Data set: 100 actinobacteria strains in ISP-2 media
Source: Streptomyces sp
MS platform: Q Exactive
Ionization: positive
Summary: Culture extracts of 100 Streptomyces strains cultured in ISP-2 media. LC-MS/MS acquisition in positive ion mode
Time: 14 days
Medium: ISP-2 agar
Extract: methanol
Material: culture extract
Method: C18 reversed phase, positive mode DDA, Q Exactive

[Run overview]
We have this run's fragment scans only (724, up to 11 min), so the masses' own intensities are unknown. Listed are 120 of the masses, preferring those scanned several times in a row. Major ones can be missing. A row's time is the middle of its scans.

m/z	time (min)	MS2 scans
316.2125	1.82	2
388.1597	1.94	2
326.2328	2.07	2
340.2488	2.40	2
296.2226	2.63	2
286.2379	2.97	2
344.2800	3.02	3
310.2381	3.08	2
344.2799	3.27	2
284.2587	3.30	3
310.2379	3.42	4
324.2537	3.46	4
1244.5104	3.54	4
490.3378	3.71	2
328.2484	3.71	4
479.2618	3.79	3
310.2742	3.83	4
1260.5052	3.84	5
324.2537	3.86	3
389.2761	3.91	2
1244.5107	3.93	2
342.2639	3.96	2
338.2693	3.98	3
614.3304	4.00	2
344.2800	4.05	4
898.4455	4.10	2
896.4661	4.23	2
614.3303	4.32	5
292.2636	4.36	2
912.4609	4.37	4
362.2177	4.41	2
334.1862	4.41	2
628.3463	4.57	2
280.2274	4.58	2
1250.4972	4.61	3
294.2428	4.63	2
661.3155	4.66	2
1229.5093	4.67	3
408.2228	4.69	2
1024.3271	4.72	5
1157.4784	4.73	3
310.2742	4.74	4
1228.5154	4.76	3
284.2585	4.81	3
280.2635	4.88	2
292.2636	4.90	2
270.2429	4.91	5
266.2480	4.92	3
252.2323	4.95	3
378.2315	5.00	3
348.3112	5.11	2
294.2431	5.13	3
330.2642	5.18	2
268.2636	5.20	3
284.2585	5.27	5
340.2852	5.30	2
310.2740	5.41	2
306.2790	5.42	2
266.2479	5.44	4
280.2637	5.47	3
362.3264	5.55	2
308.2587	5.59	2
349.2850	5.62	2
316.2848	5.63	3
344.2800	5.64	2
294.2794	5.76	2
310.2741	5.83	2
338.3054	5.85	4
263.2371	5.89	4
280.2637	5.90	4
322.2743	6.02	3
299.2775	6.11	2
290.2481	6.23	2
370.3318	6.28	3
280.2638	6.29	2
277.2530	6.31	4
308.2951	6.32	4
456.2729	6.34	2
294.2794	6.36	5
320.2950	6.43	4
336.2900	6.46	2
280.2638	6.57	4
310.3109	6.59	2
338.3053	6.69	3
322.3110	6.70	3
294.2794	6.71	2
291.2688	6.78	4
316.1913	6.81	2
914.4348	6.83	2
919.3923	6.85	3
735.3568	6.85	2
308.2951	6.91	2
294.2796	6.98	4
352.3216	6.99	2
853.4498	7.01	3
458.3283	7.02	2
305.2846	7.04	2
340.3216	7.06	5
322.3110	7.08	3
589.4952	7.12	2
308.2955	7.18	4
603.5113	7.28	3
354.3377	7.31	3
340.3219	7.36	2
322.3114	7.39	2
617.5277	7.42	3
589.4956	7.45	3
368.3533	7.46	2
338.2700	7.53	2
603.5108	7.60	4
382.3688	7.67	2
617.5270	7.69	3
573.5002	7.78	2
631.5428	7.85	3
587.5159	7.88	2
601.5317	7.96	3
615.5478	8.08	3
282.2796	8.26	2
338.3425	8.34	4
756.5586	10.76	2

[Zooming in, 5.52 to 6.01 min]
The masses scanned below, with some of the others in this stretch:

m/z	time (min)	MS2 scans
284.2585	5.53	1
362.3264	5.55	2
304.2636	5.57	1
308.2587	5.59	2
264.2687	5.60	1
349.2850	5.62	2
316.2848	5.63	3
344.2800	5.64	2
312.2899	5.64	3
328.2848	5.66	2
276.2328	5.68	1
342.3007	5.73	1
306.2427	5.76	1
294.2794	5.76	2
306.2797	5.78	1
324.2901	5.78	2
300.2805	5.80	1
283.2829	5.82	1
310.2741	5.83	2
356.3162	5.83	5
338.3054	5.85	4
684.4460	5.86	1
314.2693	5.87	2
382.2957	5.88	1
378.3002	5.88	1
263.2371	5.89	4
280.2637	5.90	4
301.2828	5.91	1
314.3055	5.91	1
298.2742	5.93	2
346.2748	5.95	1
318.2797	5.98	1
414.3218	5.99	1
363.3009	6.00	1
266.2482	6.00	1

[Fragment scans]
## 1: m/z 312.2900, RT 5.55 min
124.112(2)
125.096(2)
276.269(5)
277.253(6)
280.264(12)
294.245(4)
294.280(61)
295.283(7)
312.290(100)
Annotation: Ion formula C19H38NO2+; adduct and structure open. (p = 1.00).
Peak assignments:
- 276.269 = C19H34N+ loss of 2 H2O
- 277.253 = C19H33O+ loss of H2O + NH3
- 280.264 = C18H34NO+ loss of CH4O
- 294.280 = C19H36NO+ loss of H2O
- 312.290 = C19H38NO2+ precursor

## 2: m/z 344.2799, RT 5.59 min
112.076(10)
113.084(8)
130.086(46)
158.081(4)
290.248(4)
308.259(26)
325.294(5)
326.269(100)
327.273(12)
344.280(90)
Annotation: Ion formula C19H38NO4+; adduct and structure open. (p = 1.00).
Peak assignments:
- 112.076 = C6H10NO+
- 130.086 = C6H12NO2+
- 308.259 = C19H34NO2+ loss of 2 H2O
- 326.269 = C19H36NO3+ loss of H2O
- 344.280 = C19H38NO4+ precursor

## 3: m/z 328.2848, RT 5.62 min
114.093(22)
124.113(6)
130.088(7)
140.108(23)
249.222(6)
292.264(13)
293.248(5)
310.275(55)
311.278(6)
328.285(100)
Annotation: Ion C19H38NO3+, likely [M+H]+ of C19H37NO3; structure open. A better scan would help confirm this. (p = 0.78).
Peak assignments:
- 249.222 = C17H29O+
- 292.264 = C19H34NO+ loss of 2 H2O
- 293.248 = C19H33O2+ loss of H2O + NH3
- 310.275 = C19H36NO2+ loss of H2O
- 328.285 = C19H38NO3+ precursor

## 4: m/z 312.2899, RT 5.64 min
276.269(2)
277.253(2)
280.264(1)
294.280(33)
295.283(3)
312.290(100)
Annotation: Ion C19H38NO2+, likely [M+H]+ of C19H37NO2; structure open. (p = 0.82).
Peak assignments:
- 276.269 = C19H34N+ loss of 2 H2O
- 277.253 = C19H33O+ loss of H2O + NH3
- 294.280 = C19H36NO+ loss of H2O
- 312.290 = C19H38NO2+ precursor

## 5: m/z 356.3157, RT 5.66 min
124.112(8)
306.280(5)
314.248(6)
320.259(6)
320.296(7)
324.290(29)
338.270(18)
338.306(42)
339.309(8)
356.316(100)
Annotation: Ion C21H42NO3+, likely [M+H]+ of C21H41NO3; structure open. (p = 0.90).
Peak assignments:
- 124.112 = C8H14N+
- 306.280 = C20H36NO+
- 320.296 = C21H38NO+ loss of 2 H2O
- 324.290 = C20H38NO2+ loss of CH4O
- 338.306 = C21H40NO2+ loss of H2O
- 356.316 = C21H42NO3+ precursor

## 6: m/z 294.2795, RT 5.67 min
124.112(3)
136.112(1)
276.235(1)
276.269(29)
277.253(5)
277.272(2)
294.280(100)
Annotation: Ion formula C19H36NO+; adduct and structure open. (p = 0.98).
Peak assignments:
- 124.112 = C8H14N+ loss of C11H22O
- 136.112 = C9H14N+ loss of C10H22O
- 276.269 = C19H34N+ loss of H2O
- 277.253 = C19H33O+ loss of NH3
- 294.280 = C19H36NO+ precursor

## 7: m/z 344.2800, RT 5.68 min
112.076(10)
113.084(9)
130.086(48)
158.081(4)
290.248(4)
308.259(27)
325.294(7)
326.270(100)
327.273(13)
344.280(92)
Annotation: Ion formula C19H38NO4+; adduct and structure open. (p = 1.00).
Peak assignments:
- 112.076 = C6H10NO+
- 130.086 = C6H12NO2+
- 158.081 = C7H12NO3+ loss of C12H26O
- 290.248 = C19H32NO+ loss of 3 H2O
- 308.259 = C19H34NO2+ loss of 2 H2O
- 326.270 = C19H36NO3+ loss of H2O
- 344.280 = C19H38NO4+ precursor

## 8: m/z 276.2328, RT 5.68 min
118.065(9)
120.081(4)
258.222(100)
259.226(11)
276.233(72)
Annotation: Ion formula C18H30NO+; adduct and structure open. (p = 0.92).
Peak assignments:
- 118.065 = C8H8N+ loss of C10H22O
- 120.081 = C8H10N+ loss of C10H20O
- 258.222 = C18H28N+ loss of H2O
- 276.233 = C18H30NO+ precursor
Candidates for C18H29NO [M+H]+, with the chance of each:
- 2-amino-1-phenyldodecan-1-one, CCCCCCCCCCC(N)C(=O)c1ccccc1 0.08
- Asperidine A, CCCCCCCC1CC(O)C(Cc2ccccc2)N1 0.06
- 2-amino-1-phenyldodecan-3-one, CCCCCCCCCC(=O)C(N)Cc1ccccc1 0.06
- something else 0.80

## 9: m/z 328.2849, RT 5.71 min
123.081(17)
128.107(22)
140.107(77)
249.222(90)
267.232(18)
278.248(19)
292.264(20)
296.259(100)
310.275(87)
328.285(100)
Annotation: Ion C19H38NO3+, likely [M+H]+ of C19H37NO3; structure open. (p = 0.84).
Peak assignments:
- 123.081 = C8H11O+
- 128.107 = C7H14NO+
- 140.107 = C8H14NO+ loss of C11H24O2
- 249.222 = C17H29O+
- 267.232 = C17H31O2+ loss of C2H7NO
- 278.248 = C18H32NO+
- 292.264 = C19H34NO+ loss of 2 H2O
- 296.259 = C18H34NO2+ loss of CH4O
- 310.275 = C19H36NO2+ loss of H2O
- 328.285 = C19H38NO3+ precursor

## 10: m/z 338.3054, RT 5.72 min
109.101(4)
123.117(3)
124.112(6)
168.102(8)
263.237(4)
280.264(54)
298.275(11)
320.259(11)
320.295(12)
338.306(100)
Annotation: Ion formula C21H40NO2+; adduct and structure open. (p = 0.99).
Peak assignments:
- 109.101 = C8H13+
- 123.117 = C9H15+
- 124.112 = C8H14N+
- 168.102 = C9H14NO2+ loss of C12H26
- 263.237 = C18H31O+ loss of C3H9NO
- 280.264 = C18H34NO+ loss of C3H6O
- 298.275 = C18H36NO2+ loss of C3H4
- 320.295 = C21H38NO+ loss of H2O
- 338.306 = C21H40NO2+ precursor

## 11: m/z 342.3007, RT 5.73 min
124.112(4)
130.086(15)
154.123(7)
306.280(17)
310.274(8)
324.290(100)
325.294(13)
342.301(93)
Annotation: Ion C20H40NO3+, likely [M+H]+ of C20H39NO3; structure open. (p = 0.92).
Peak assignments:
- 124.112 = C8H14N+
- 130.086 = C6H12NO2+
- 154.123 = C9H16NO+ loss of C11H24O2
- 306.280 = C20H36NO+ loss of 2 H2O
- 310.274 = C19H36NO2+ loss of CH4O
- 324.290 = C20H38NO2+ loss of H2O
- 342.301 = C20H40NO3+ precursor

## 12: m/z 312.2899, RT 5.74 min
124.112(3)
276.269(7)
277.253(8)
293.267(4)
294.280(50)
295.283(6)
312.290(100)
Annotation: Ion C19H38NO2+, likely [M+H]+ of C19H37NO2; structure open. (p = 0.79).
Peak assignments:
- 124.112 = C8H14N+ loss of C11H24O2
- 276.269 = C19H34N+ loss of 2 H2O
- 277.253 = C19H33O+ loss of H2O + NH3
- 294.280 = C19H36NO+ loss of H2O
- 312.290 = C19H38NO2+ precursor

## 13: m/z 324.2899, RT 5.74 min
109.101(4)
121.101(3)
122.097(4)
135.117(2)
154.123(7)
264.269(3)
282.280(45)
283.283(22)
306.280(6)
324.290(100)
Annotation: Ion formula C20H38NO2+; adduct and structure open. (p = 0.99).
Peak assignments:
- 109.101 = C8H13+
- 121.101 = C9H13+
- 122.097 = C8H12N+
- 135.117 = C10H15+ loss of C10H23NO2
- 154.123 = C9H16NO+ loss of C11H22O
- 264.269 = C18H34N+ loss of C2H4O2
- 282.280 = C18H36NO+ loss of C2H2O
- 306.280 = C20H36NO+ loss of H2O
- 324.290 = C20H38NO2+ precursor

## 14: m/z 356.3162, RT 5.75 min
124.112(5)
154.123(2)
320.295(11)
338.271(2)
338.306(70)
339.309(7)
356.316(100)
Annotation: Ion C21H42NO3+, likely [M+H]+ of C21H41NO3; structure open. (p = 0.94).
Peak assignments:
- 124.112 = C8H14N+
- 320.295 = C21H38NO+ loss of 2 H2O
- 338.306 = C21H40NO2+ loss of H2O
- 356.316 = C21H42NO3+ precursor

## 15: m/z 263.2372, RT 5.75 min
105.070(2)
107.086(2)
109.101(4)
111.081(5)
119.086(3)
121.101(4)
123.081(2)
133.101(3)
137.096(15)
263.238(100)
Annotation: Ion formula C18H31O+; adduct and structure open. (p = 1.00).
Peak assignments:
- 105.070 = C8H9+ loss of C10H22O
- 107.086 = C8H11+ loss of C10H20O
- 109.101 = C8H13+ loss of C10H18O
- 111.081 = C7H11O+ loss of C11H20
- 119.086 = C9H11+ loss of C9H20O
- 121.101 = C9H13+ loss of C9H18O
- 123.081 = C8H11O+ loss of C10H20
- 133.101 = C10H13+ loss of C8H18O
- 137.096 = C9H13O+ loss of C9H18
- 263.238 = C18H31O+ precursor

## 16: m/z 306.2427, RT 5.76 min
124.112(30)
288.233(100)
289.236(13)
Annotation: Ion formula C19H32NO2+; adduct and structure open. (p = 0.96).
Peak assignments:
- 124.112 = C8H14N+ loss of C11H18O2
- 288.233 = C19H30NO+ loss of H2O

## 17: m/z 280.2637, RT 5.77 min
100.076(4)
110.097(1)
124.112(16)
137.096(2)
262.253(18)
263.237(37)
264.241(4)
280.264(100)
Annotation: Ion formula C18H34NO+; adduct and structure open. (p = 1.00).
Peak assignments:
- 100.076 = C5H10NO+ loss of C13H24
- 124.112 = C8H14N+ loss of C10H20O
- 137.096 = C9H13O+ loss of C9H21N
- 262.253 = C18H32N+ loss of H2O
- 263.237 = C18H31O+ loss of NH3
- 280.264 = C18H34NO+ precursor

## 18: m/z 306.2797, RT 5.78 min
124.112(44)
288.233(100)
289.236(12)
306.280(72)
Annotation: Ion formula C20H36NO+; adduct and structure open. This ion alone may not settle the call.

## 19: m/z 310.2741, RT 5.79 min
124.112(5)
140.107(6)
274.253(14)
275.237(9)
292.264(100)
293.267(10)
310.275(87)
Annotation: Ion formula C19H36NO2+; adduct and structure open. (p = 1.00).
Peak assignments:
- 124.112 = C8H14N+ loss of C11H22O2
- 140.107 = C8H14NO+ loss of C11H22O
- 274.253 = C19H32N+ loss of 2 H2O
- 275.237 = C19H31O+ loss of H2O + NH3
- 292.264 = C19H34NO+ loss of H2O
- 310.275 = C19H36NO2+ precursor

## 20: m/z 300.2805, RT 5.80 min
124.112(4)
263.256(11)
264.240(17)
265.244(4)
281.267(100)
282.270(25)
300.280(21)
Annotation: Tentative composition C18H36NO2+. The selected precursor is its M+2 isotope peak.

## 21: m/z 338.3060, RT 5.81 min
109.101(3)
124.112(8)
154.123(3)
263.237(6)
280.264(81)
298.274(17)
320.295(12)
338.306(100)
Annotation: Ion formula C21H40NO2+; adduct and structure open. (p = 0.99).
Peak assignments:
- 124.112 = C8H14N+
- 263.237 = C18H31O+ loss of C3H9NO
- 280.264 = C18H34NO+ loss of C3H6O
- 298.274 = C18H36NO2+ loss of C3H4
- 320.295 = C21H38NO+ loss of H2O
- 338.306 = C21H40NO2+ precursor

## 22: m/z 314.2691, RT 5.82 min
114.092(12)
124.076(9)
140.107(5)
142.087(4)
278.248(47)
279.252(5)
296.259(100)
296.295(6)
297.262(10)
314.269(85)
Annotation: Ion C18H36NO3+, likely [M+H]+ of C18H35NO3; structure open. (p = 0.91).
Peak assignments:
- 114.092 = C6H12NO+
- 124.076 = C7H10NO+
- 140.107 = C8H14NO+ loss of C10H22O2
- 142.087 = C7H12NO2+ loss of C11H24O
- 278.248 = C18H32NO+ loss of 2 H2O
- 296.259 = C18H34NO2+ loss of H2O
- 314.269 = C18H36NO3+ precursor

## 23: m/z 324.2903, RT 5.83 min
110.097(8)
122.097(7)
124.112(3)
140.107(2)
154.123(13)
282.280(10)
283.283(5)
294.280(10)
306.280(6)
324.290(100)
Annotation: Ion C20H38NO2+, likely [M+H]+ of C20H37NO2; structure open. (p = 0.71).
Peak assignments:
- 110.097 = C7H12N+
- 122.097 = C8H12N+
- 124.112 = C8H14N+
- 140.107 = C8H14NO+ loss of C12H24O
- 154.123 = C9H16NO+ loss of C11H22O
- 282.280 = C18H36NO+ loss of C2H2O
- 294.280 = C19H36NO+ loss of CH2O
- 306.280 = C20H36NO+ loss of H2O
- 324.290 = C20H38NO2+ precursor

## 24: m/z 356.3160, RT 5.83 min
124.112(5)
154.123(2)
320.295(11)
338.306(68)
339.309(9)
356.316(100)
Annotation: Ion C21H42NO3+, likely [M+H]+ of C21H41NO3; structure open. (p = 0.93).
Peak assignments:
- 124.112 = C8H14N+
- 320.295 = C21H38NO+ loss of 2 H2O
- 338.306 = C21H40NO2+ loss of H2O
- 356.316 = C21H42NO3+ precursor

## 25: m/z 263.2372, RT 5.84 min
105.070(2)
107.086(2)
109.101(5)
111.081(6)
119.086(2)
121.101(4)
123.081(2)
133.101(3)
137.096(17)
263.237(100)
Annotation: Ion formula C18H31O+; adduct and structure open. (p = 1.00).
Peak assignments:
- 105.070 = C8H9+ loss of C10H22O
- 107.086 = C8H11+ loss of C10H20O
- 109.101 = C8H13+ loss of C10H18O
- 111.081 = C7H11O+ loss of C11H20
- 119.086 = C9H11+ loss of C9H20O
- 121.101 = C9H13+ loss of C9H18O
- 123.081 = C8H11O+ loss of C10H20
- 133.101 = C10H13+ loss of C8H18O
- 137.096 = C9H13O+ loss of C9H18
- 263.237 = C18H31O+ precursor

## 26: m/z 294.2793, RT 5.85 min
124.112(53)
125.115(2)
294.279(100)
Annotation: Ion formula C19H36NO+; adduct and structure open. (p = 0.99).
Peak assignments:
- 124.112 = C8H14N+ loss of C11H22O
- 294.279 = C19H36NO+ precursor

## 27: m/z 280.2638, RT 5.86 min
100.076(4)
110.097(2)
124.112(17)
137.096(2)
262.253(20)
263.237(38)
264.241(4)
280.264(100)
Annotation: Ion formula C18H34NO+; adduct and structure open. (p = 1.00).
Peak assignments:
- 100.076 = C5H10NO+ loss of C13H24
- 110.097 = C7H12N+ loss of C11H22O
- 124.112 = C8H14N+ loss of C10H20O
- 137.096 = C9H13O+ loss of C9H21N
- 262.253 = C18H32N+ loss of H2O
- 263.237 = C18H31O+ loss of NH3
- 280.264 = C18H34NO+ precursor

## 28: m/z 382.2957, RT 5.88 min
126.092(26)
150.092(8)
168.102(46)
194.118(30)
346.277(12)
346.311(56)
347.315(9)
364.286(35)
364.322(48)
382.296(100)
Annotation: Ion formula C22H40NO4+; adduct and structure open. (p = 0.94).
Peak assignments:
- 126.092 = C7H12NO+
- 150.092 = C9H12NO+
- 168.102 = C9H14NO2+
- 194.118 = C11H16NO2+ loss of C11H24O2
- 364.286 = C22H38NO3+ loss of H2O
- 382.296 = C22H40NO4+ precursor

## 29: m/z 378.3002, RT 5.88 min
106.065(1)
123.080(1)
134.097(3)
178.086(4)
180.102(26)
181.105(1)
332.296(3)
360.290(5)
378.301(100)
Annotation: Ion formula C23H40NO3+; adduct and structure open. (p = 0.97).
Peak assignments:
- 134.097 = C9H12N+
- 178.086 = C10H12NO2+
- 180.102 = C10H14NO2+ loss of C13H26O
- 332.296 = C22H38NO+ loss of CH2O2
- 360.290 = C23H38NO2+ loss of H2O
- 378.301 = C23H40NO3+ precursor

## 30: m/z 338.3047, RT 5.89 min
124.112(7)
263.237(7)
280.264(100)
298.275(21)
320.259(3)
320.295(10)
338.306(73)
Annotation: Ion formula C21H40NO2+; adduct and structure open. (p = 0.99).
Peak assignments:
- 124.112 = C8H14N+
- 263.237 = C18H31O+ loss of C3H9NO
- 280.264 = C18H34NO+ loss of C3H6O
- 298.275 = C18H36NO2+ loss of C3H4
- 320.295 = C21H38NO+ loss of H2O
- 338.306 = C21H40NO2+ precursor

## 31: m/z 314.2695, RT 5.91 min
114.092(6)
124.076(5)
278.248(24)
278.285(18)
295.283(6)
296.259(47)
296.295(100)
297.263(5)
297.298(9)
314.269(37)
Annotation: Tentative composition C18H36NO3+.

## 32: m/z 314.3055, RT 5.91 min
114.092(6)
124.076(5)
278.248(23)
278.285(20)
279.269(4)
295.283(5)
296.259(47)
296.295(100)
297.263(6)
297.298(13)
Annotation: Ion formula C19H40NO2+; adduct and structure open. (p = 0.96).
Peak assignments:
- 114.092 = C6H12NO+
- 278.285 = C19H36N+ loss of 2 H2O
- 279.269 = C19H35O+ loss of H2O + NH3
- 296.295 = C19H38NO+ loss of H2O

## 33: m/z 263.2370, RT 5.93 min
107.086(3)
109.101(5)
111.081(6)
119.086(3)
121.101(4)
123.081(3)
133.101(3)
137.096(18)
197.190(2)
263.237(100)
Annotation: Ion formula C18H31O+; adduct and structure open. (p = 1.00).
Peak assignments:
- 107.086 = C8H11+ loss of C10H20O
- 109.101 = C8H13+ loss of C10H18O
- 111.081 = C7H11O+ loss of C11H20
- 119.086 = C9H11+ loss of C9H20O
- 121.101 = C9H13+ loss of C9H18O
- 123.081 = C8H11O+ loss of C10H20
- 133.101 = C10H13+ loss of C8H18O
- 137.096 = C9H13O+ loss of C9H18
- 197.190 = C13H25O+ loss of C5H6
- 263.237 = C18H31O+ precursor

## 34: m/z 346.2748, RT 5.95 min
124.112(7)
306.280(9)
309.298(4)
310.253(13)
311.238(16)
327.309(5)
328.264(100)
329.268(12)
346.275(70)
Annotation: Ion formula C22H36NO2+; adduct and structure open. (p = 0.98).
Peak assignments:
- 124.112 = C8H14N+
- 310.253 = C22H32N+ loss of 2 H2O
- 311.238 = C22H31O+ loss of H2O + NH3
- 328.264 = C22H34NO+ loss of H2O
- 346.275 = C22H36NO2+ precursor

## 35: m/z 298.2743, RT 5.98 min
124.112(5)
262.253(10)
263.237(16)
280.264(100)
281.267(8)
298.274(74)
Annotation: A weak lead: SPB 18:2;O2, C18H35NO2, [M+H]+. (p = 0.62).
Peak assignments:
- 124.112 = C8H14N+ loss of C10H22O2
- 262.253 = C18H32N+ loss of 2 H2O
- 263.237 = C18H31O+ loss of H2O + NH3
- 280.264 = C18H34NO+ loss of H2O
- 298.274 = C18H36NO2+ precursor

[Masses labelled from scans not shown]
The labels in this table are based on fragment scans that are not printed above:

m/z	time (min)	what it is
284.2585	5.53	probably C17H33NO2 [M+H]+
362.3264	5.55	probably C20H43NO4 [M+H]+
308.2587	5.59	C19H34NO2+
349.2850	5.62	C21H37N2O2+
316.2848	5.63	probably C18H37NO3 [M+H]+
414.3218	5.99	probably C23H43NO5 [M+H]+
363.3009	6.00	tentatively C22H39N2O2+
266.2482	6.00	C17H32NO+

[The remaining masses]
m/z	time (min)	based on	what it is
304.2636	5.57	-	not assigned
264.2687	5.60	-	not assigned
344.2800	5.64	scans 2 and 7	C19H38NO4+
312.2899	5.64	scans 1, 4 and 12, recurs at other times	probably C19H37NO2 [M+H]+ (perhaps background, or a peak's tail)
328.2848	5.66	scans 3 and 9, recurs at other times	probably C19H37NO3 [M+H]+ (perhaps background, or a peak's tail)
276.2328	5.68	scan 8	C18H30NO+
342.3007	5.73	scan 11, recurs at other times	probably C20H39NO3 [M+H]+ (perhaps background, or a peak's tail)
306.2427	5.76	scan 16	C19H32NO2+
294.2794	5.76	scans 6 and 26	C19H36NO+
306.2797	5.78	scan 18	probably C20H36NO+
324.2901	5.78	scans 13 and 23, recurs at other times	probably C20H37NO2 [M+H]+ (perhaps background, or a peak's tail)
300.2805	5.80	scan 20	perhaps an isotope peak of C18H36NO2+
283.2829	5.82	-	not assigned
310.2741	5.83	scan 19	C19H36NO2+
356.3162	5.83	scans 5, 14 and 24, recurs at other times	probably C21H41NO3 [M+H]+ (perhaps background, or a peak's tail)
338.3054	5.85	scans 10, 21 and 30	C21H40NO2+
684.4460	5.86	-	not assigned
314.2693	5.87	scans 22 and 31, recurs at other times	probably C18H35NO3 [M+H]+ (perhaps background, or a peak's tail)
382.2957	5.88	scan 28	C22H40NO4+
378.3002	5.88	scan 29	C23H40NO3+
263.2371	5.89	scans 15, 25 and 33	C18H31O+
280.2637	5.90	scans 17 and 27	C18H34NO+
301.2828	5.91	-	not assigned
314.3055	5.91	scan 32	C19H40NO2+
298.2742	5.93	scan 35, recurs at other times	tentatively SPB 18:2;O2, C18H35NO2 [M+H]+ (perhaps background, or a peak's tail)
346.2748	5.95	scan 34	C22H36NO2+
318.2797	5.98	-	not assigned